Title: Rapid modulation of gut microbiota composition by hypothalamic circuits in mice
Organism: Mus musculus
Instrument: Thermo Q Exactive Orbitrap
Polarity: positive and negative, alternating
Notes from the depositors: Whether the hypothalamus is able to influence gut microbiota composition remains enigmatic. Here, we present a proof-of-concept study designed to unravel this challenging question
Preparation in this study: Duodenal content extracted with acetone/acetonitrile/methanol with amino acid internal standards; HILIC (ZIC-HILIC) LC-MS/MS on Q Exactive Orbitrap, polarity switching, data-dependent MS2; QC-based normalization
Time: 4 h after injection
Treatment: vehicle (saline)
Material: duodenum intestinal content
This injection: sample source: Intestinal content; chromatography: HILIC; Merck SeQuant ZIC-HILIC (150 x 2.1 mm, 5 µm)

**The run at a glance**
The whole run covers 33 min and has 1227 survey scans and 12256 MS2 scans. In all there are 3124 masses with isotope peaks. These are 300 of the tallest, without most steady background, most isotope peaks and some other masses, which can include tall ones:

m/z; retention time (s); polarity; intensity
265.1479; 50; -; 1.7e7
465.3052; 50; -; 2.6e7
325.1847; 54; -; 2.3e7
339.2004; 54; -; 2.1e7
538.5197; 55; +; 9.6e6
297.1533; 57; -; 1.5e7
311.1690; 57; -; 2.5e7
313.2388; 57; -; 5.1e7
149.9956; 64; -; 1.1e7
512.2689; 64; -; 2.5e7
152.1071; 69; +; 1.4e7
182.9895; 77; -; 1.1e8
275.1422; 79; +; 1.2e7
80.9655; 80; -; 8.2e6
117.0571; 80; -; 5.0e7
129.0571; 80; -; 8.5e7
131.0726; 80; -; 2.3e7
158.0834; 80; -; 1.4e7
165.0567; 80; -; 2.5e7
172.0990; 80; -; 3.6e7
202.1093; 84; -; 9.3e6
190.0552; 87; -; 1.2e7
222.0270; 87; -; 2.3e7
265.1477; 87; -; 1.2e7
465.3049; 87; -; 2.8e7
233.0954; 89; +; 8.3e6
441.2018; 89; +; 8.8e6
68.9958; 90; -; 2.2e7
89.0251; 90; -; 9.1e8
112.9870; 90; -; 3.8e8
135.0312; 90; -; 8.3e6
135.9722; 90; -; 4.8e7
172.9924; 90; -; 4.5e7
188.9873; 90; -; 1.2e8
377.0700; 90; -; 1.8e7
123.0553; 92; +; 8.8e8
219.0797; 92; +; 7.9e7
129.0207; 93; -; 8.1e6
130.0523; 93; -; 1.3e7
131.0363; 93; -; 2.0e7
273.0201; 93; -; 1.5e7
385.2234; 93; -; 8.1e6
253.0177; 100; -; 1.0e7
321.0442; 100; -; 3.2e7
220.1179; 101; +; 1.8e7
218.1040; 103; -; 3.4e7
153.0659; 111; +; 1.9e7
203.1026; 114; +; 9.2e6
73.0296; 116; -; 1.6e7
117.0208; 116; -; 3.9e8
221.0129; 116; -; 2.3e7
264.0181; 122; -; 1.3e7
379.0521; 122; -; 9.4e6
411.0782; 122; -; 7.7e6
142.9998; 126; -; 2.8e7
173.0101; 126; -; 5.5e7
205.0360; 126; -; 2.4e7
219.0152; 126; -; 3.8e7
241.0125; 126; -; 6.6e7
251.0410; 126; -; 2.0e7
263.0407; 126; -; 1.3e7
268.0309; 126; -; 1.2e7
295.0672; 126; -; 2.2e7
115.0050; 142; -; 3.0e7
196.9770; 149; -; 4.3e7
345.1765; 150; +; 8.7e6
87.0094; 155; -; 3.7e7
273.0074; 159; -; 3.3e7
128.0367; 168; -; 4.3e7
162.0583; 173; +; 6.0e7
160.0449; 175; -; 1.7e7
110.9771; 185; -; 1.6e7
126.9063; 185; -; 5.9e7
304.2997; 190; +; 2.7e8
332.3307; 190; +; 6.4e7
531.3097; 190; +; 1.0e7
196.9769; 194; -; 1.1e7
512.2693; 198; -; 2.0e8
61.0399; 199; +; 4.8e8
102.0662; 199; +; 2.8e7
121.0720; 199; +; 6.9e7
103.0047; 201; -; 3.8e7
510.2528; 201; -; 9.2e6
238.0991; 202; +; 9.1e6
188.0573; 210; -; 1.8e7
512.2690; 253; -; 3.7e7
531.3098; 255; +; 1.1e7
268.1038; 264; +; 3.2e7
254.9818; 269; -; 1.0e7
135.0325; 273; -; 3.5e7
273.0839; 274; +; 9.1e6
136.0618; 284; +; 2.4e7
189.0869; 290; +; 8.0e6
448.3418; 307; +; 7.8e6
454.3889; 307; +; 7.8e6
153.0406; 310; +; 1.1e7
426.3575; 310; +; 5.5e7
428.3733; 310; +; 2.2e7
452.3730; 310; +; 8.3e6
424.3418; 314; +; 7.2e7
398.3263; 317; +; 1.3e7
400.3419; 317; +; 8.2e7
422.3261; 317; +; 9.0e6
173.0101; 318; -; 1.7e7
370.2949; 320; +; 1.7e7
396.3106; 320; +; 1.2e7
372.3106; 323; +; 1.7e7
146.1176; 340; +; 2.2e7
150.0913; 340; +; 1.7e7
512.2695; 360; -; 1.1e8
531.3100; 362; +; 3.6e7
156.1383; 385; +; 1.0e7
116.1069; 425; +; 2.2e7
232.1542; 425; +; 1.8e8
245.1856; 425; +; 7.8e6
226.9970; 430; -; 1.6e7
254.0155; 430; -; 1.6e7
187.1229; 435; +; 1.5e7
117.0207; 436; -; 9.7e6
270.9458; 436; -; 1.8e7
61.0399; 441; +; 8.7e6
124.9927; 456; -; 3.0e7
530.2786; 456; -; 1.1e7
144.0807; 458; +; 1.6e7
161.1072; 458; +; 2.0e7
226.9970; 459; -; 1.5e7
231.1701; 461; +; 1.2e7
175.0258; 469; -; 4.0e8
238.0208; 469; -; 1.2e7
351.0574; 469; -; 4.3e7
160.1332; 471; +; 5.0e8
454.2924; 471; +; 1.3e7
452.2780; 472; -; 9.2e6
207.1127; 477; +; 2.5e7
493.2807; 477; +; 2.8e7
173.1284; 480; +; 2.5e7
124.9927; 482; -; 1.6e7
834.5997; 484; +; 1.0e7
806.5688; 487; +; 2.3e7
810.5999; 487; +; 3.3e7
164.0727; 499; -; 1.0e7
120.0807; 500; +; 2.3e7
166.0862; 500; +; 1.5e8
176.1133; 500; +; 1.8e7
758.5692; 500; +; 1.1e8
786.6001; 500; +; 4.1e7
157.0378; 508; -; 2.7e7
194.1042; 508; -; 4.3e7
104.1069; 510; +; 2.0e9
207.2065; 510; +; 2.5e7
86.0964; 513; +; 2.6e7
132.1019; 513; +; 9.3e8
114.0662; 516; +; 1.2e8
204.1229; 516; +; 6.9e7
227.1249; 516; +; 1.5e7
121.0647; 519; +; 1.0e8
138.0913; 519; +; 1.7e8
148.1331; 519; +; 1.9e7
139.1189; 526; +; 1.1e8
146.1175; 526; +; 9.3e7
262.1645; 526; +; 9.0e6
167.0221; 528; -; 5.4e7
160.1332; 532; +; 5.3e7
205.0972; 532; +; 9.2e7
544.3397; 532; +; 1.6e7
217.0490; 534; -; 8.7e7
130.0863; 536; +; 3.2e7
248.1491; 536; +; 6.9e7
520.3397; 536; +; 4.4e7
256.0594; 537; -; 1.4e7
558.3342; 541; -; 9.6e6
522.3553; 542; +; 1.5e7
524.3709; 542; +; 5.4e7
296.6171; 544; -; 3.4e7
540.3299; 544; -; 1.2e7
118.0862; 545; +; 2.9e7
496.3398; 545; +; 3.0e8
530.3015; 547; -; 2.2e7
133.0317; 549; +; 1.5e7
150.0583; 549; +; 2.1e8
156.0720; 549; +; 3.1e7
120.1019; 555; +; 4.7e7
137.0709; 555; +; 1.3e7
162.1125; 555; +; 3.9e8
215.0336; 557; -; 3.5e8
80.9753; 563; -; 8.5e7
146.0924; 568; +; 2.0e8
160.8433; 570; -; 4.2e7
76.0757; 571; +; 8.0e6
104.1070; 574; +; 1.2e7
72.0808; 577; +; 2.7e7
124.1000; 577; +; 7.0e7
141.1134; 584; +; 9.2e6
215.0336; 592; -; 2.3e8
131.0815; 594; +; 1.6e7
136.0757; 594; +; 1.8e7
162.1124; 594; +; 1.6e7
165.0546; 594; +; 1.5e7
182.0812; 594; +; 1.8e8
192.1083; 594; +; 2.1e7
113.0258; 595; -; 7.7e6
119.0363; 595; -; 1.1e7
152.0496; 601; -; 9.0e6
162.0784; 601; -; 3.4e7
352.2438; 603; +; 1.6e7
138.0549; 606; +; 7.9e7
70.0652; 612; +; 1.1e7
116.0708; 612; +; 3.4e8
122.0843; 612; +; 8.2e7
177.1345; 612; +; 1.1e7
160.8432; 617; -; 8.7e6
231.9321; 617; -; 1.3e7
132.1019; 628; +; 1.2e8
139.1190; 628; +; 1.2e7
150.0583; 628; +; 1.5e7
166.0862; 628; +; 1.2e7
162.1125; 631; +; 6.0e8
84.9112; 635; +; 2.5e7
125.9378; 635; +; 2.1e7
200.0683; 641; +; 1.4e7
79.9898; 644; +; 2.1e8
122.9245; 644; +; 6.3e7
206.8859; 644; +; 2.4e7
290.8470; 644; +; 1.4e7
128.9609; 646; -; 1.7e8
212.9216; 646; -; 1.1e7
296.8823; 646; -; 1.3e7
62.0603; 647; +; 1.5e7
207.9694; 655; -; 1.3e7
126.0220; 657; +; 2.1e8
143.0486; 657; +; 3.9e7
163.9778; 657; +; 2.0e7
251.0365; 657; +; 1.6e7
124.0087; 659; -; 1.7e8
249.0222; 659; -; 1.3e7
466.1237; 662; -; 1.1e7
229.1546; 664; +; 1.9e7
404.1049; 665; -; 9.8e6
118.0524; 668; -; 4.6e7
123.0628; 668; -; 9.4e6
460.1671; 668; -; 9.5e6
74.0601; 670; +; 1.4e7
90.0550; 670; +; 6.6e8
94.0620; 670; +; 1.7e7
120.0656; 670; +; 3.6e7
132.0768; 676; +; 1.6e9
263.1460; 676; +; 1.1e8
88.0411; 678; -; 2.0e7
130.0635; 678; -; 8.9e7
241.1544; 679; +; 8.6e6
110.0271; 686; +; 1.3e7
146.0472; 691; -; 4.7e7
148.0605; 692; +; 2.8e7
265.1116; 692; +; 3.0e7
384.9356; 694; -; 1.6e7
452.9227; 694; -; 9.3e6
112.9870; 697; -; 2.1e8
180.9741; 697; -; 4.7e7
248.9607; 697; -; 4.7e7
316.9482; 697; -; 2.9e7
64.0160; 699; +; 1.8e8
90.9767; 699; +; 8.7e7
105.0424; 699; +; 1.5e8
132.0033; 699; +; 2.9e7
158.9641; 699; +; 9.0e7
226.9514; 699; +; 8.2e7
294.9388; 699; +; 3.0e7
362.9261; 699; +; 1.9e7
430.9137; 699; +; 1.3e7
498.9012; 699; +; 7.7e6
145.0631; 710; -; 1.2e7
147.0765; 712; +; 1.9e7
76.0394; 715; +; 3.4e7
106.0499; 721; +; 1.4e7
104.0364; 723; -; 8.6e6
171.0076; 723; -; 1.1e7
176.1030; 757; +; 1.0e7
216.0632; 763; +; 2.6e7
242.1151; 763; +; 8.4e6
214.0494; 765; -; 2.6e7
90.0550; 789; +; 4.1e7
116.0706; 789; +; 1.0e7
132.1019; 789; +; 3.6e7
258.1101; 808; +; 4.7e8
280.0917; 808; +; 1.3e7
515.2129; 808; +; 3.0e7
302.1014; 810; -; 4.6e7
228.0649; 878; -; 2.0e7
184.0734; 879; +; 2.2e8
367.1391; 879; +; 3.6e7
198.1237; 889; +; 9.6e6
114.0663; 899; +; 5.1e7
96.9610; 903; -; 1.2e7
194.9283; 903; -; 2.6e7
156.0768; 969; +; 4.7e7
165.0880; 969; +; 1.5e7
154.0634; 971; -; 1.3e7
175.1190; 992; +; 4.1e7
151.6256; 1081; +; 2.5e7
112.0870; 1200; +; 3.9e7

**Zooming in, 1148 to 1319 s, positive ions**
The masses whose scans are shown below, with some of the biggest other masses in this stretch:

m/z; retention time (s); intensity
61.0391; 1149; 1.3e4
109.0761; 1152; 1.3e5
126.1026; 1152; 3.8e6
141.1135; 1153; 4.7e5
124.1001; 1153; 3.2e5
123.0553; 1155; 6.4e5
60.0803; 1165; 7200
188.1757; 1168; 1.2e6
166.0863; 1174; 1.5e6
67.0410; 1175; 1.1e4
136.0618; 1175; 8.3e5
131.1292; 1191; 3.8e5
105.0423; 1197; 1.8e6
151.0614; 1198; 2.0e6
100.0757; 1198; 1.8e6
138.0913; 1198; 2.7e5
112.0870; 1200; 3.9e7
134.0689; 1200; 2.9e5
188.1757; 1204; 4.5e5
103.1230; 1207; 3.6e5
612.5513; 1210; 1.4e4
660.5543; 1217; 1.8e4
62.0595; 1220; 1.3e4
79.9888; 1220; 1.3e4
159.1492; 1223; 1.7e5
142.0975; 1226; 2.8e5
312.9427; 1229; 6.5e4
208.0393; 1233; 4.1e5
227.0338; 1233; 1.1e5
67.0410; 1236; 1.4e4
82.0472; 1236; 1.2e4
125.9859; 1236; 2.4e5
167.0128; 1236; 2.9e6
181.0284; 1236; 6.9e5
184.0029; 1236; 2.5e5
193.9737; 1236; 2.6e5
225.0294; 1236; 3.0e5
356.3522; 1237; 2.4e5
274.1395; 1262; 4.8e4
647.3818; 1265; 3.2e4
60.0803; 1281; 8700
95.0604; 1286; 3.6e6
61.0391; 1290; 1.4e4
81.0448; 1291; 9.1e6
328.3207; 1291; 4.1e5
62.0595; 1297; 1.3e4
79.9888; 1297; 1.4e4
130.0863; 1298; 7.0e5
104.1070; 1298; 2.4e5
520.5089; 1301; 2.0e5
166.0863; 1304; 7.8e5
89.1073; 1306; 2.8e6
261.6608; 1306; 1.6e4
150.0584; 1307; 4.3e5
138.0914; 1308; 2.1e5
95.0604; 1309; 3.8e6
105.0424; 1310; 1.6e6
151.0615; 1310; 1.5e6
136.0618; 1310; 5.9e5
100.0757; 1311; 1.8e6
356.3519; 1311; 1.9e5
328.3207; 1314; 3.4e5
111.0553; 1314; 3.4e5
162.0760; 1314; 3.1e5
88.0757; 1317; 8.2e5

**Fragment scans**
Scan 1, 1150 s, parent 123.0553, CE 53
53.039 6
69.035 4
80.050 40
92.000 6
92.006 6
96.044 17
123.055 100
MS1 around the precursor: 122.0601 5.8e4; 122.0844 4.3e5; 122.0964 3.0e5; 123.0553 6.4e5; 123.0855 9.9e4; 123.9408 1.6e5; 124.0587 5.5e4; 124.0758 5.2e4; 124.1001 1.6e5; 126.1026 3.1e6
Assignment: Likely Nicotinamide, NC(=O)c1cccnc1 (C6H6N2O, [M+H]+). Estimated probability 0.88. Likely class: Pyridines and derivatives.
Candidates for C6H6N2O [M+H]+, with the chance of each:
- Nicotinamide, NC(=O)c1cccnc1: 88%
- Isonicotinamide, NC(=O)c1ccncc1: 4%
- none of these: 8%
Peak assignments:
- m/z 123.055 C6H7N2O+ (precursor)
- m/z 96.044 C5H6NO+ loss of HCN
- m/z 80.050 C5H6N+ loss of HNCO
- m/z 53.039 C4H5+ loss of C2H2N2O

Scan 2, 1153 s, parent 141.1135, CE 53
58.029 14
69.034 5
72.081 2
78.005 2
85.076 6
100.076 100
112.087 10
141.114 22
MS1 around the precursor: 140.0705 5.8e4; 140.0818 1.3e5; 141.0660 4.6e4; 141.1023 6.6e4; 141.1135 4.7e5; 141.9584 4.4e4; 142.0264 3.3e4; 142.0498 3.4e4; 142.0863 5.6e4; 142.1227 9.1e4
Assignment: Ion formula C6H13N4+; adduct and structure open.

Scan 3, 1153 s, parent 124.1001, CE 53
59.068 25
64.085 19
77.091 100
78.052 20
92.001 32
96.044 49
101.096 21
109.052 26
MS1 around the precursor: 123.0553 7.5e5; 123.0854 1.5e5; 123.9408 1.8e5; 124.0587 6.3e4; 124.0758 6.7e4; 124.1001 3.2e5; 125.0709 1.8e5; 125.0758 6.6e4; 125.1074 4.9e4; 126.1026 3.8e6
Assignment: No confident match or formula. The spectrum may be mixed.

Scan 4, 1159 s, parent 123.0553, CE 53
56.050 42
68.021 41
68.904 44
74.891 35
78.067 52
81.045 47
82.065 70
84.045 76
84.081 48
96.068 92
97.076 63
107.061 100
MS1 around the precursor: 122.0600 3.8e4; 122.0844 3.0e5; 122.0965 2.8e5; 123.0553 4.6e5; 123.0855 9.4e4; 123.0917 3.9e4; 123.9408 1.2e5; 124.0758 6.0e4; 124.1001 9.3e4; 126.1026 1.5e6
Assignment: C6H7N2O+; most likely C6H6N2O as [M+H]+. No structure assigned. Much of the strong signal is not assigned to this ion.

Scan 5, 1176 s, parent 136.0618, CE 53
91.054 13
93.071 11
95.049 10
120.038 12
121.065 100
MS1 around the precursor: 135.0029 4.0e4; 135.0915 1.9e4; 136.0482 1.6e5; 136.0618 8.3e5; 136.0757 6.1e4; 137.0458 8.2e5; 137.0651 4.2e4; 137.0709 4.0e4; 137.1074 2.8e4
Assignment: Ion formula C5H6N5+; adduct and structure open. A better scan would help confirm this. Much of the strong signal is not assigned to this ion.

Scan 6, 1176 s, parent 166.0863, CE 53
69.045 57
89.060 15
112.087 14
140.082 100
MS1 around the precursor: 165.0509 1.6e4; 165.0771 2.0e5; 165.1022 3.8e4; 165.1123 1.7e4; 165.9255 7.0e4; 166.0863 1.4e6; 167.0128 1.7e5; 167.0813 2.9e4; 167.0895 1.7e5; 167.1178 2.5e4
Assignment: Ion formula probably C9H12NO2+.

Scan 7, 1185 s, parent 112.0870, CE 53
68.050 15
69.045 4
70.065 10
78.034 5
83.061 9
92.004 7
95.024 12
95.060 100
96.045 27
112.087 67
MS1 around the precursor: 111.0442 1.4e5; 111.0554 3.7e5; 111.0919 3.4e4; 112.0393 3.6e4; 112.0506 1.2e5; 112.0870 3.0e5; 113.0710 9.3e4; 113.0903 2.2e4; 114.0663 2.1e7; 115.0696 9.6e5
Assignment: Likely Histamine, NCCc1c[nH]cn1 (C5H9N3, [M+H]+). Estimated probability 0.78. Likely class: Organonitrogen compounds.
Candidates for C5H9N3 [M+H]+, with the chance of each:
- Histamine, NCCc1c[nH]cn1: 78%
- none of these: 22%
Peak assignments:
- m/z 112.087 C5H10N3+ (precursor)
- m/z 95.060 C5H7N2+ loss of NH3
- m/z 83.061 C4H7N2+ loss of CH3N
- m/z 70.065 C4H8N+ loss of CH2N2
- m/z 69.045 C3H5N2+ loss of C2H5N
- m/z 68.050 C4H6N+ loss of CH4N2

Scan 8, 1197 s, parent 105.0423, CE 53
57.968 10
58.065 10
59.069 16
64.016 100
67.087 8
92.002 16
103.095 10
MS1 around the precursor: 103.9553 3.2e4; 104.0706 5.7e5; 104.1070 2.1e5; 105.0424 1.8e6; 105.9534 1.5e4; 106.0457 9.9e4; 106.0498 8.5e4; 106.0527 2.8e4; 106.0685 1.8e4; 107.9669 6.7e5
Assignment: Ion formula C4H6N2Na+; adduct and structure open. This ion alone may not settle the call. Estimated probability 0.98.
Peak assignments:
- m/z 64.016 C2H3NNa+ loss of C2H3N

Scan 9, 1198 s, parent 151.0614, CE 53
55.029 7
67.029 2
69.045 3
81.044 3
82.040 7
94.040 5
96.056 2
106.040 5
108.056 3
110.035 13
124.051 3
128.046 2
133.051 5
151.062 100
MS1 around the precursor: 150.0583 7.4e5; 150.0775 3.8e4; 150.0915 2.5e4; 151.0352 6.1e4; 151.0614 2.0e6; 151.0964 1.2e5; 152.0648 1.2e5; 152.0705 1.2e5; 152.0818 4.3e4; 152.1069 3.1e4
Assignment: Ion formula C6H7N4O+; adduct and structure open. Estimated probability 1.00. Likely class: Imidazopyrimidines.
Peak assignments:
- m/z 151.062 C6H7N4O+ (precursor)
- m/z 133.051 C6H5N4+ loss of H2O
- m/z 124.051 C5H6N3O+ loss of HCN
- m/z 110.035 C4H4N3O+ loss of C2H3N
- m/z 108.056 C5H6N3+ loss of HNCO
- m/z 106.040 C5H4N3+ loss of CH3NO
- m/z 96.056 C4H6N3+ loss of C2HNO
- m/z 94.040 C4H4N3+ loss of C2H3NO
- m/z 82.040 C3H4N3+ loss of C3H3NO
- m/z 81.044 C4H5N2+ loss of C2H2N2O
- m/z 69.045 C3H5N2+ loss of C3H2N2O
- m/z 67.029 C3H3N2+ loss of C3H4N2O
- m/z 55.029 C2H3N2+ loss of C4H4N2O

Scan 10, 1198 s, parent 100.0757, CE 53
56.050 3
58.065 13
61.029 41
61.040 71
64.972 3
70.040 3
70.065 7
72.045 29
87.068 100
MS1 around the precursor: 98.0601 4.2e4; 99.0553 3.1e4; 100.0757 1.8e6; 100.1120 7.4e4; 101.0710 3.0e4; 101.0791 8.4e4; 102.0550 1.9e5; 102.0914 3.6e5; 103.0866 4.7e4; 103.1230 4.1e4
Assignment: Ion formula C5H10NO+; adduct and structure open. Estimated probability 0.90.
Peak assignments:
- m/z 72.045 C3H6NO+ loss of C2H4
- m/z 70.065 C4H8N+ loss of CH2O
- m/z 58.065 C3H8N+ loss of C2H2O

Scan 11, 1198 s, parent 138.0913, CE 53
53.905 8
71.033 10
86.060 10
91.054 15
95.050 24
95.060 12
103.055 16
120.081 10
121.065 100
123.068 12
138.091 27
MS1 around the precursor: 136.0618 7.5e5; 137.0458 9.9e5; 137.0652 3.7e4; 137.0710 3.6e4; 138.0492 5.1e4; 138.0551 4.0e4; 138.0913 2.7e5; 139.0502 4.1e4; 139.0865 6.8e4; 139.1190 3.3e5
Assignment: Ion formula C8H12NO+; adduct and structure open. Estimated probability 1.00. Likely class: Benzene and substituted derivatives.
Peak assignments:
- m/z 138.091 C8H12NO+ (precursor)
- m/z 121.065 C8H9O+ loss of NH3
- m/z 120.081 C8H10N+ loss of H2O
- m/z 103.055 C8H7+ loss of H2O + NH3
- m/z 95.050 C6H7O+ loss of C2H5N
- m/z 91.054 C7H7+ loss of CH5NO
- m/z 86.060 C4H8NO+ loss of C4H4

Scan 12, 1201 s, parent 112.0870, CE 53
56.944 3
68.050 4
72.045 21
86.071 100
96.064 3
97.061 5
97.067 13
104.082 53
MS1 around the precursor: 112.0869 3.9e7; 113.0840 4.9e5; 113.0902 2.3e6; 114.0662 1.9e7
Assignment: Ion formula C5H10N3+; adduct and structure open. Estimated probability 0.99.
Peak assignments:
- m/z 86.071 C3H8N3+ loss of C2H2

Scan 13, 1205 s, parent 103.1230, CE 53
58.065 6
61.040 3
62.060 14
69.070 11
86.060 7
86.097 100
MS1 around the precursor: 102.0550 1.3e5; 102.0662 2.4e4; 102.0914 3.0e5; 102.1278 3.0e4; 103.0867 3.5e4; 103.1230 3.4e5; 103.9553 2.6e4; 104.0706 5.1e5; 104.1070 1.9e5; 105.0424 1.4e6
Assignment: Ion formula C5H15N2+; adduct and structure open. This ion alone may not settle the call. Estimated probability 0.98.
Peak assignments:
- m/z 86.097 C5H12N+ loss of NH3
- m/z 58.065 C3H8N+ loss of C2H7N

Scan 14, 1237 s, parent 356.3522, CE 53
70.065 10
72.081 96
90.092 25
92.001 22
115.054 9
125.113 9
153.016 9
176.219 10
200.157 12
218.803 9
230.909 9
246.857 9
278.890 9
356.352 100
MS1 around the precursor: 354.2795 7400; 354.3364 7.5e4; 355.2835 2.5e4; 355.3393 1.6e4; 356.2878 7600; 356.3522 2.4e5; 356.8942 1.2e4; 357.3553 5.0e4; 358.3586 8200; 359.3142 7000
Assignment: C22H46NO2+; most likely C22H45NO2 as [M+H]+. No structure assigned. Estimated probability 0.93. Likely class: Fatty Acyls. A better scan would help confirm this.
Candidates for C22H45NO2 [M+H]+, with the chance of each:
- 2-(dimethylamino)ethyl octadecanoate, CCCCCCCCCCCCCCCCCC(=O)OCCN(C)C: 26%
- 1-(dimethylamino)ethyl octadecanoate, CCCCCCCCCCCCCCCCCC(=O)OC(C)N(C)C: 4%
- none of these: 70%
Peak assignments:
- m/z 356.352 C22H46NO2+ (precursor)
- m/z 90.092 C4H12NO+
- m/z 72.081 C4H10N+
- m/z 70.065 C4H8N+

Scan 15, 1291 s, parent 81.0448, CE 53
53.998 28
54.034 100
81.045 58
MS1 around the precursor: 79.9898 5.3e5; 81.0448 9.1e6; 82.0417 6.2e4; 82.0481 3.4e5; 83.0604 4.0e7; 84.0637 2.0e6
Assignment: C4H5N2+; most likely C4H4N2 as [M+H]+. No structure assigned. Estimated probability 0.94.
Candidates for C4H4N2 [M+H]+, with the chance of each:
- Pyrimidine, c1cncnc1: 41%
- Pyrazine, c1cnccn1: 28%
- Pyridazine, c1ccnnc1: 8%
- none of these: 23%
Peak assignments:
- m/z 81.045 C4H5N2+ (precursor)
- m/z 54.034 C3H4N+ loss of HCN

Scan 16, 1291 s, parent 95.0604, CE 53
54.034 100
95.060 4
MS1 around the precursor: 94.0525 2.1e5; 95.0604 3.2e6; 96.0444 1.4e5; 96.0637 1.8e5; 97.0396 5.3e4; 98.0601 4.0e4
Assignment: Ion formula C5H7N2+; adduct and structure open. Estimated probability 1.00.
Peak assignments:
- m/z 95.060 C5H7N2+ (precursor)
- m/z 54.034 C3H4N+ loss of C2H3N

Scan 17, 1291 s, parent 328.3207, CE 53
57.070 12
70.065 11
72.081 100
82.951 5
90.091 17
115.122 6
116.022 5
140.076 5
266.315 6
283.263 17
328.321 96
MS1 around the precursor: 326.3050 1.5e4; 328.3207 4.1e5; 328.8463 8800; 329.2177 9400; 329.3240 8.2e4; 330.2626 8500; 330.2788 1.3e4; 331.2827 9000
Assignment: C20H42NO2+; most likely C20H41NO2 as [M+H]+. No structure assigned. Estimated probability 0.97. Likely class: Fatty Acyls.
Candidates for C20H41NO2 [M+H]+, with the chance of each:
- 2-(dimethylamino)ethyl hexadecanoate, CCCCCCCCCCCCCCCC(=O)OCCN(C)C: 16%
- 1-(dimethylamino)ethyl hexadecanoate, CCCCCCCCCCCCCCCC(=O)OC(C)N(C)C: 9%
- none of these: 75%
Peak assignments:
- m/z 328.321 C20H42NO2+ (precursor)
- m/z 283.263 C18H35O2+ loss of C2H7N
- m/z 90.091 C4H12NO+
- m/z 72.081 C4H10N+
- m/z 70.065 C4H8N+
- m/z 57.070 C4H9+

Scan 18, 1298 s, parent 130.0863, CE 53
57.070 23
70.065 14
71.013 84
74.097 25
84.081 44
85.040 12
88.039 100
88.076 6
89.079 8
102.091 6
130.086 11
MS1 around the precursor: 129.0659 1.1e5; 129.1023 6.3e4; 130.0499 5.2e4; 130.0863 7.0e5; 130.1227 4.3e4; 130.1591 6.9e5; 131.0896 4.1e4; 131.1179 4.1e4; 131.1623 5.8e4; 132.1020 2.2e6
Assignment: C6H12NO2+; most likely C6H11NO2 as [M+H]+. No structure assigned. Estimated probability 0.93.
Candidates for C6H11NO2 [M+H]+, with the chance of each:
- CC(C)NC(=O)C=CO (in silico): 9%
- 3-propoxyprop-2-enamide, CCCOC=CC(N)=O: 3%
- 3-hydroxy-N-propylprop-2-enamide, CCCNC(=O)C=CO: 3%
- none of these: 85%
Peak assignments:
- m/z 130.086 C6H12NO2+ (precursor)
- m/z 102.091 C5H12NO+ loss of CO
- m/z 88.076 C4H10NO+ loss of C2H2O
- m/z 88.039 C3H6NO2+ loss of C3H6
- m/z 84.081 C5H10N+ loss of CH2O2
- m/z 74.097 C4H12N+ loss of C2O2
- m/z 71.013 C3H3O2+ loss of C3H9N
- m/z 70.065 C4H8N+ loss of C2H4O2
- m/z 57.070 C4H9+ loss of C2H3NO2

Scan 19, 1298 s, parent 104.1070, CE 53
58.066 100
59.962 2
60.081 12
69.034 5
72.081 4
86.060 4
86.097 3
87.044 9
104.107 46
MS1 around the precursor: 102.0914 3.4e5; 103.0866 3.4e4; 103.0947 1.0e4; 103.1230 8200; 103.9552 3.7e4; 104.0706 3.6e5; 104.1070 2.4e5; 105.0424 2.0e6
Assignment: Ion formula C5H14NO+; adduct and structure open. Estimated probability 1.00. Likely class: Organonitrogen compounds.
Peak assignments:
- m/z 104.107 C5H14NO+ (precursor)
- m/z 60.081 C3H10N+ loss of C2H4O
- m/z 58.066 C3H8N+ loss of C2H6O

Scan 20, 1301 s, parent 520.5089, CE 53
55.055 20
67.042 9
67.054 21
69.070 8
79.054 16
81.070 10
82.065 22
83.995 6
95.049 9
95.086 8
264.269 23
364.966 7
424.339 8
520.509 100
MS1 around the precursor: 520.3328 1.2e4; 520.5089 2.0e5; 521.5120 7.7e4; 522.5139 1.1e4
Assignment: Cer 18:1;O2/16:0, C34H67NO3, [M+H-H2O]+; ceramide by its class-specific fragments. Double-bond positions are not determined.
Peak assignments:
- m/z 520.509 C34H66NO2+ (precursor)
- m/z 264.269 C18H34N+
- m/z 95.086 C7H11+
- m/z 95.049 C6H7O+
- m/z 82.065 C5H8N+
- m/z 81.070 C6H9+
- m/z 79.054 C6H7+
- m/z 69.070 C5H9+
- m/z 67.054 C5H7+
- m/z 55.055 C4H7+

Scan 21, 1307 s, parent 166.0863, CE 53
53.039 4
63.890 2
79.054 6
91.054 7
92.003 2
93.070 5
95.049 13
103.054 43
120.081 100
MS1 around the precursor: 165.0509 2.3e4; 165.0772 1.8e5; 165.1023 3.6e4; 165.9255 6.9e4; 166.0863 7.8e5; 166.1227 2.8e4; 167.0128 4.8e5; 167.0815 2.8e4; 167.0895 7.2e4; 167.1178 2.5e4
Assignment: Level 2: Phenylalanine | C9H11NO2 | [M+H]+ | NC(Cc1ccccc1)C(=O)O. (Organic acids and derivatives > Carboxylic acids and derivatives).
Peak assignments:
- m/z 120.081 C8H10N+ phenylalanine immonium
- m/z 103.054 C8H7+ loss of CH5NO2
- m/z 95.049 C6H7O+ loss of C3H5NO
- m/z 93.070 C7H9+ (*Cc1ccccc1)
- m/z 91.054 C7H7+ benzyl/tropylium
- m/z 79.054 C6H7+ (*c1ccccc1)
- m/z 53.039 C4H5+

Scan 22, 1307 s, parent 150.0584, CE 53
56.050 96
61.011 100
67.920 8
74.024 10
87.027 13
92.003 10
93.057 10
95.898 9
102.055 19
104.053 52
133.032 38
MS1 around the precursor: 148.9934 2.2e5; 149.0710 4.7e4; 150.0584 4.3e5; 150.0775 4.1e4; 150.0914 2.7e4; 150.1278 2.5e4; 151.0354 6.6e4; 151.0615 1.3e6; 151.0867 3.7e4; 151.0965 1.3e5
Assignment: [M+H]+, C5H11NO2S, C(CSC)C(N)C(=O)O, Methionine [level 2]. Belongs to Carboxylic acids and derivatives.
Peak assignments:
- m/z 133.032 C5H9O2S+ loss of NH3
- m/z 104.053 C4H10NS+ loss of CH2O2
- m/z 102.055 C4H8NO2+ loss of CH4S
- m/z 87.027 C4H7S+ loss of CH5NO2
- m/z 74.024 C2H4NO2+ loss of C3H8S
- m/z 61.011 C2H5S+ loss of C3H7NO2
- m/z 56.050 C3H6N+ loss of C2H6O2S

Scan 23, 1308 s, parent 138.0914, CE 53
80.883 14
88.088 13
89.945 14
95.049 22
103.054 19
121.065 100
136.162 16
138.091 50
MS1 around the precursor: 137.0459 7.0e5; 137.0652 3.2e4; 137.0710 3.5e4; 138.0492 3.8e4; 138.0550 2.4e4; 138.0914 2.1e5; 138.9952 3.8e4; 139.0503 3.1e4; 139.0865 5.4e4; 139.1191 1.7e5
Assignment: Ion formula C8H12NO+; adduct and structure open. Estimated probability 1.00. Likely class: Benzene and substituted derivatives.
Peak assignments:
- m/z 138.091 C8H12NO+ (precursor)
- m/z 121.065 C8H9O+ loss of NH3
- m/z 103.054 C8H7+ loss of H2O + NH3
- m/z 95.049 C6H7O+ loss of C2H5N

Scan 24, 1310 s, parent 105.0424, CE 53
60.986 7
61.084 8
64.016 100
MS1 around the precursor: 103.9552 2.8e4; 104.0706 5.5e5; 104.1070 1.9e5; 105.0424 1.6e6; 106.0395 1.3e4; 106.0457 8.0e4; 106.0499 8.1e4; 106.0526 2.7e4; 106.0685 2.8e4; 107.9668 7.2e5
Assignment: Ion formula C4H6N2Na+; adduct and structure open. This ion alone may not settle the call. Estimated probability 0.96.
Peak assignments:
- m/z 64.016 C2H3NNa+ loss of C2H3N

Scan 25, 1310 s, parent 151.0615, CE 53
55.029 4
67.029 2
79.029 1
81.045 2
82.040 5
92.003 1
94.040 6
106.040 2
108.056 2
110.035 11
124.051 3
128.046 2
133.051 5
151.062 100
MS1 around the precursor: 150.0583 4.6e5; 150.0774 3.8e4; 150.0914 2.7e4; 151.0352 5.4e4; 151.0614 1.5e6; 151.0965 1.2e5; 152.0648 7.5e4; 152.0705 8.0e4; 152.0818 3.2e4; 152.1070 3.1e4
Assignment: Level 3: related to the [M+H]+ ion of Hypoxanthine, O=c1[nH]cnc2[nH]cnc12, with +CH2 (+14.0157 Da). 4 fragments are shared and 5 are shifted. So [M+H]+ of C6H6N4O. The link is tentative.
Peak assignments:
- m/z 151.062 C6H7N4O+ (precursor)
- m/z 133.051 C6H5N4+ loss of H2O
- m/z 124.051 C5H6N3O+ loss of HCN
- m/z 110.035 C4H4N3O+ loss of C2H3N
- m/z 108.056 C5H6N3+ loss of HNCO
- m/z 106.040 C5H4N3+ loss of CH3NO
- m/z 94.040 C4H4N3+ loss of C2H3NO
- m/z 82.040 C3H4N3+ loss of C3H3NO
- m/z 81.045 C4H5N2+ loss of C2H2N2O
- m/z 79.029 C4H3N2+ loss of C2H4N2O
- m/z 67.029 C3H3N2+ loss of C3H4N2O
- m/z 55.029 C2H3N2+ loss of C4H4N2O

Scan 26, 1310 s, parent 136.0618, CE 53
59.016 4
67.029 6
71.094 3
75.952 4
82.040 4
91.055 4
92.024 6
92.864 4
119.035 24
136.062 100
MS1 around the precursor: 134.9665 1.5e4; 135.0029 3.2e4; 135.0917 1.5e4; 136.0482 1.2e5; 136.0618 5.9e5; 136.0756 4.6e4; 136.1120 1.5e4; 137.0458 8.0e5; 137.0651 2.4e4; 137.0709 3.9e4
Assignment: Ion formula C5H6N5+; adduct and structure open. Estimated probability 1.00.
Peak assignments:
- m/z 136.062 C5H6N5+ (precursor)
- m/z 119.035 C5H3N4+ loss of NH3
- m/z 92.024 C4H2N3+ loss of CH4N2
- m/z 82.040 C3H4N3+ loss of C2H2N2
- m/z 67.029 C3H3N2+ loss of C2H3N3

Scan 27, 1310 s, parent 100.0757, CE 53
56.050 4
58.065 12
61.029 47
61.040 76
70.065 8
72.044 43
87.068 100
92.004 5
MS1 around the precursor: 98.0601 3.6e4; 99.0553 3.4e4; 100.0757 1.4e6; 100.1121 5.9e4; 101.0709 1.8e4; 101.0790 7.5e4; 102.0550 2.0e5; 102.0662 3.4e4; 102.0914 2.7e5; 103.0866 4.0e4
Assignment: Ion formula C5H10NO+; adduct and structure open. Estimated probability 0.90.
Peak assignments:
- m/z 72.044 C3H6NO+ loss of C2H4
- m/z 70.065 C4H8N+ loss of CH2O
- m/z 58.065 C3H8N+ loss of C2H2O

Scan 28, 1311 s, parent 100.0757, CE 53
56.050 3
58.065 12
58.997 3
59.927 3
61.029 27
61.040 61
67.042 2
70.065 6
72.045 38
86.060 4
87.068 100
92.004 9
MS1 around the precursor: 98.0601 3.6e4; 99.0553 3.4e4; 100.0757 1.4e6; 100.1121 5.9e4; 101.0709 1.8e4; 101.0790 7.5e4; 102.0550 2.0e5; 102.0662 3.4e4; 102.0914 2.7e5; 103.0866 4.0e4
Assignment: Ion formula C5H10NO+; adduct and structure open. Estimated probability 0.90.
Peak assignments:
- m/z 72.045 C3H6NO+ loss of C2H4
- m/z 70.065 C4H8N+ loss of CH2O
- m/z 58.065 C3H8N+ loss of C2H2O

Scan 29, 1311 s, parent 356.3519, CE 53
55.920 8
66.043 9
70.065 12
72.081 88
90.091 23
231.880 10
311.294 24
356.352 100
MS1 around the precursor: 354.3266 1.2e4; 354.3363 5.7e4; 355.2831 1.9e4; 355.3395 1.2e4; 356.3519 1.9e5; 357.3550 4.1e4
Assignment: C22H46NO2+; most likely C22H45NO2 as [M+H]+. No structure assigned. Estimated probability 0.97. Likely class: Fatty Acyls.
Candidates for C22H45NO2 [M+H]+, with the chance of each:
- 2-(dimethylamino)ethyl octadecanoate, CCCCCCCCCCCCCCCCCC(=O)OCCN(C)C: 28%
- 1-(dimethylamino)ethyl octadecanoate, CCCCCCCCCCCCCCCCCC(=O)OC(C)N(C)C: 4%
- none of these: 68%
Peak assignments:
- m/z 356.352 C22H46NO2+ (precursor)
- m/z 311.294 C20H39O2+ loss of C2H7N
- m/z 90.091 C4H12NO+
- m/z 72.081 C4H10N+
- m/z 70.065 C4H8N+

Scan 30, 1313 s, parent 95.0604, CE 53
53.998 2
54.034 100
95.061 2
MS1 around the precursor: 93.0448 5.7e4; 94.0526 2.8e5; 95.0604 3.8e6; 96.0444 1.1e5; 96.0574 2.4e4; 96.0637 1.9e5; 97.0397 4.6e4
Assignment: Ion formula C5H7N2+; adduct and structure open. Estimated probability 1.00.
Peak assignments:
- m/z 95.061 C5H7N2+ (precursor)
- m/z 54.034 C3H4N+ loss of C2H3N

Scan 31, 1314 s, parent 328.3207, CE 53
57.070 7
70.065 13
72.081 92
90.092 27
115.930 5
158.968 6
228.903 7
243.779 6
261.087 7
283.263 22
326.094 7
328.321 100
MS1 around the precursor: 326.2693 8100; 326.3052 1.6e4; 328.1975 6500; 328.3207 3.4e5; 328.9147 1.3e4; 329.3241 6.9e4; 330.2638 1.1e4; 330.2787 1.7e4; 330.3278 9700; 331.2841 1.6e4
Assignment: C20H42NO2+; most likely C20H41NO2 as [M+H]+. No structure assigned. Estimated probability 0.96. Likely class: Fatty Acyls.
Candidates for C20H41NO2 [M+H]+, with the chance of each:
- 2-(dimethylamino)ethyl hexadecanoate, CCCCCCCCCCCCCCCC(=O)OCCN(C)C: 16%
- 1-(dimethylamino)ethyl hexadecanoate, CCCCCCCCCCCCCCCC(=O)OC(C)N(C)C: 9%
- none of these: 75%
Peak assignments:
- m/z 328.321 C20H42NO2+ (precursor)
- m/z 283.263 C18H35O2+ loss of C2H7N
- m/z 90.092 C4H12NO+
- m/z 72.081 C4H10N+
- m/z 70.065 C4H8N+
- m/z 57.070 C4H9+

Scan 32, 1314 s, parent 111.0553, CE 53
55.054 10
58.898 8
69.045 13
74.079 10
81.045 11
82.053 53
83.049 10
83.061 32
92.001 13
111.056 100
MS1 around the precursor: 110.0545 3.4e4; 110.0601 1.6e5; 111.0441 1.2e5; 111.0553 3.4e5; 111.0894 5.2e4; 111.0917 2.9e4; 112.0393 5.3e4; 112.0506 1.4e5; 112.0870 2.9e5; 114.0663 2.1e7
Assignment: C5H7N2O+; most likely C5H6N2O as [M+H]+. No structure assigned. Estimated probability 0.98. Likely class: Azoles.
Candidates for C5H6N2O [M+H]+, with the chance of each:
- Imidazole-4-acetaldehyde, O=CCc1c[nH]cn1: 38%
- 2-(1H-imidazol-2-yl)ethenol, OC=Cc1ncc[nH]1: 8%
- 1,2-dihydropyrazine-2-carbaldehyde, O=CC1C=NC=CN1: 5%
- none of these: 49%
Peak assignments:
- m/z 111.056 C5H7N2O+ (precursor)
- m/z 83.061 C4H7N2+ loss of CO
- m/z 81.045 C4H5N2+ loss of CH2O
- m/z 69.045 C3H5N2+ loss of C2H2O
- m/z 55.054 C4H7+ loss of CN2O

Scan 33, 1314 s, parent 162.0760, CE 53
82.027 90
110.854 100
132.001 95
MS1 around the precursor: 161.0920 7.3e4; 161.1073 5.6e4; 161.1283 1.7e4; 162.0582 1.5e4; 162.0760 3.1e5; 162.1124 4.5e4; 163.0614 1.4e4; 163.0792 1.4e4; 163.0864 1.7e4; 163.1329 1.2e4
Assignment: Ion formula C6H12NO4+; adduct and structure open.

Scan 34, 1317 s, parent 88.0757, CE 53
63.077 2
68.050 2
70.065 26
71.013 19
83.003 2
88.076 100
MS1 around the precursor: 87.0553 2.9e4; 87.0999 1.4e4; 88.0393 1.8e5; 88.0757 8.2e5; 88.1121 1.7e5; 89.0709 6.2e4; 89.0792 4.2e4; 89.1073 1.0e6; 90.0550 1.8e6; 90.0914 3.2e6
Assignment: C4H10NO+; most likely C4H9NO as [M+H]+. No structure assigned. Estimated probability 0.93.
Candidates for C4H9NO [M+H]+, with the chance of each:
- 2-(1-Aziridinyl)ethanol, OCCN1CC1: 15%
- pyrrolidin-3-ol, OC1CCNC1: 6%
- Morpholine, C1COCCN1: 6%
- 3-aminobutan-2-one, CC(=O)C(C)N: 4%
- none of these: 69%
Peak assignments:
- m/z 88.076 C4H10NO+ (precursor)
- m/z 70.065 C4H8N+ loss of H2O

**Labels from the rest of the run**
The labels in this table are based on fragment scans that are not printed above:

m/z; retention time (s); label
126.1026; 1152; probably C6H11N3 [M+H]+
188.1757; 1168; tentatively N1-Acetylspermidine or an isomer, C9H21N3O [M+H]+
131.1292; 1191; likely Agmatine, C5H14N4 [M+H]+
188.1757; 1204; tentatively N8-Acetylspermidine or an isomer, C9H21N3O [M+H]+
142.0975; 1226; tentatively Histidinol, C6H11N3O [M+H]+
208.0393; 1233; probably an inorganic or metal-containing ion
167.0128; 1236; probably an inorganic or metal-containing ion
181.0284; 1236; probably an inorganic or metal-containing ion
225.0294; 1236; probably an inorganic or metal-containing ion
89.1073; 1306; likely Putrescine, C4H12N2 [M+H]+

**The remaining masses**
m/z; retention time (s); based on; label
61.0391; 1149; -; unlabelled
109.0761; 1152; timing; probably [M+H-NH3]+ of the molecule that gives 126.1026 (C6H11N3)
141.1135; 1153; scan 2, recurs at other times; probably C6H13N4+ (perhaps background, or a peak's tail)
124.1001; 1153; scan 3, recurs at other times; unlabelled (perhaps background, or a peak's tail)
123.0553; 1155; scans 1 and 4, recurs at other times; likely Nicotinamide, C6H6N2O [M+H]+ (perhaps background, or a peak's tail)
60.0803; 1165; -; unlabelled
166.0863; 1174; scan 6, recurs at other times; tentatively C9H12NO2+ (perhaps background, or a peak's tail)
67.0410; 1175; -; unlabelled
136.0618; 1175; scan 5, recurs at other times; probably C5H6N5+ (the spectrum may be mixed) (perhaps background, or a peak's tail)
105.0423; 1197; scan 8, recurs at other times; probably C4H6N2Na+ (perhaps background, or a peak's tail)
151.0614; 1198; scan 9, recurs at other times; C6H7N4O+ (perhaps background, or a peak's tail)
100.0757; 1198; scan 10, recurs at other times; C5H10NO+ (perhaps background, or a peak's tail)
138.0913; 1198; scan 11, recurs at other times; C8H12NO+ (perhaps background, or a peak's tail)
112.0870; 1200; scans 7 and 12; likely Histamine, C5H9N3 [M+H]+
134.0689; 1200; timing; probably [M+Na]+ of the molecule that gives 112.0870 (likely Histamine)
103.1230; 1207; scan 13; probably C5H15N2+
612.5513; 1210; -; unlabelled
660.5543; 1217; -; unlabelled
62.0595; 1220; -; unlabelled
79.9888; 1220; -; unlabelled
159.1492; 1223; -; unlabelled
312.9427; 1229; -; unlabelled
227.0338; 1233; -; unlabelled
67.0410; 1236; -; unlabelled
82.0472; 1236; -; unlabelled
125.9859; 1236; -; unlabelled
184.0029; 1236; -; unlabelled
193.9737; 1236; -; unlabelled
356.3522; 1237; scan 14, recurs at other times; probably C22H45NO2 [M+H]+ (perhaps background, or a peak's tail)
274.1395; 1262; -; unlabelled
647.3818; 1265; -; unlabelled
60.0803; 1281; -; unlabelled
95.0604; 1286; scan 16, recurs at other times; C5H7N2+ (perhaps background, or a peak's tail)
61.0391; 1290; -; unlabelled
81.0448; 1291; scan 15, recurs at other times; probably C4H4N2 [M+H]+ (perhaps background, or a peak's tail)
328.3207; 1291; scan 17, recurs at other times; probably C20H41NO2 [M+H]+ (perhaps background, or a peak's tail)
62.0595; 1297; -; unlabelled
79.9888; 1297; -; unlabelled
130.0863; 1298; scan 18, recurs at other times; probably C6H11NO2 [M+H]+ (perhaps background, or a peak's tail)
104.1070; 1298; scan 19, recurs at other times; C5H14NO+ (perhaps background, or a peak's tail)
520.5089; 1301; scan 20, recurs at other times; Cer 18:1;O2/16:0, C34H67NO3 [M+H-H2O]+ (perhaps background, or a peak's tail)
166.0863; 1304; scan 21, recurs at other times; putatively Phenylalanine, C9H11NO2 [M+H]+ (perhaps background, or a peak's tail)
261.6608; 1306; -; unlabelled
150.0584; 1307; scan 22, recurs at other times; putatively Methionine, C5H11NO2S [M+H]+ (perhaps background, or a peak's tail)
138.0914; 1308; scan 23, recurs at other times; C8H12NO+ (perhaps background, or a peak's tail)
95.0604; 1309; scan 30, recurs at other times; C5H7N2+ (perhaps background, or a peak's tail)
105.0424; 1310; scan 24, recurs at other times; probably C4H6N2Na+ (perhaps background, or a peak's tail)
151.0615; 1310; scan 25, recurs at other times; probably C6H6N4O [M+H]+ (perhaps background, or a peak's tail)
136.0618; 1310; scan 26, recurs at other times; C5H6N5+ (perhaps background, or a peak's tail)
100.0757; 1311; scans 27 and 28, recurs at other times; C5H10NO+ (perhaps background, or a peak's tail)
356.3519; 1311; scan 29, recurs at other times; probably C22H45NO2 [M+H]+ (perhaps background, or a peak's tail)
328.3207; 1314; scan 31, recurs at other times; probably C20H41NO2 [M+H]+ (perhaps background, or a peak's tail)
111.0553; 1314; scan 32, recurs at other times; probably C5H6N2O [M+H]+ (perhaps background, or a peak's tail)
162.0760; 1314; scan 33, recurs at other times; probably C6H12NO4+ (perhaps background, or a peak's tail)
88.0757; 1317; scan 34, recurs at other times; probably C4H9NO [M+H]+ (perhaps background, or a peak's tail)

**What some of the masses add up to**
- At 1152 s, 2 masses probably come from one molecule, C6H11N3: 126.1026 [M+H]+ and 109.0761 [M+H-NH3]+.
- At 1200 s, 2 masses probably come from one molecule, likely Histamine (C5H9N3): 112.0870 [M+H]+ and 134.0689 [M+Na]+.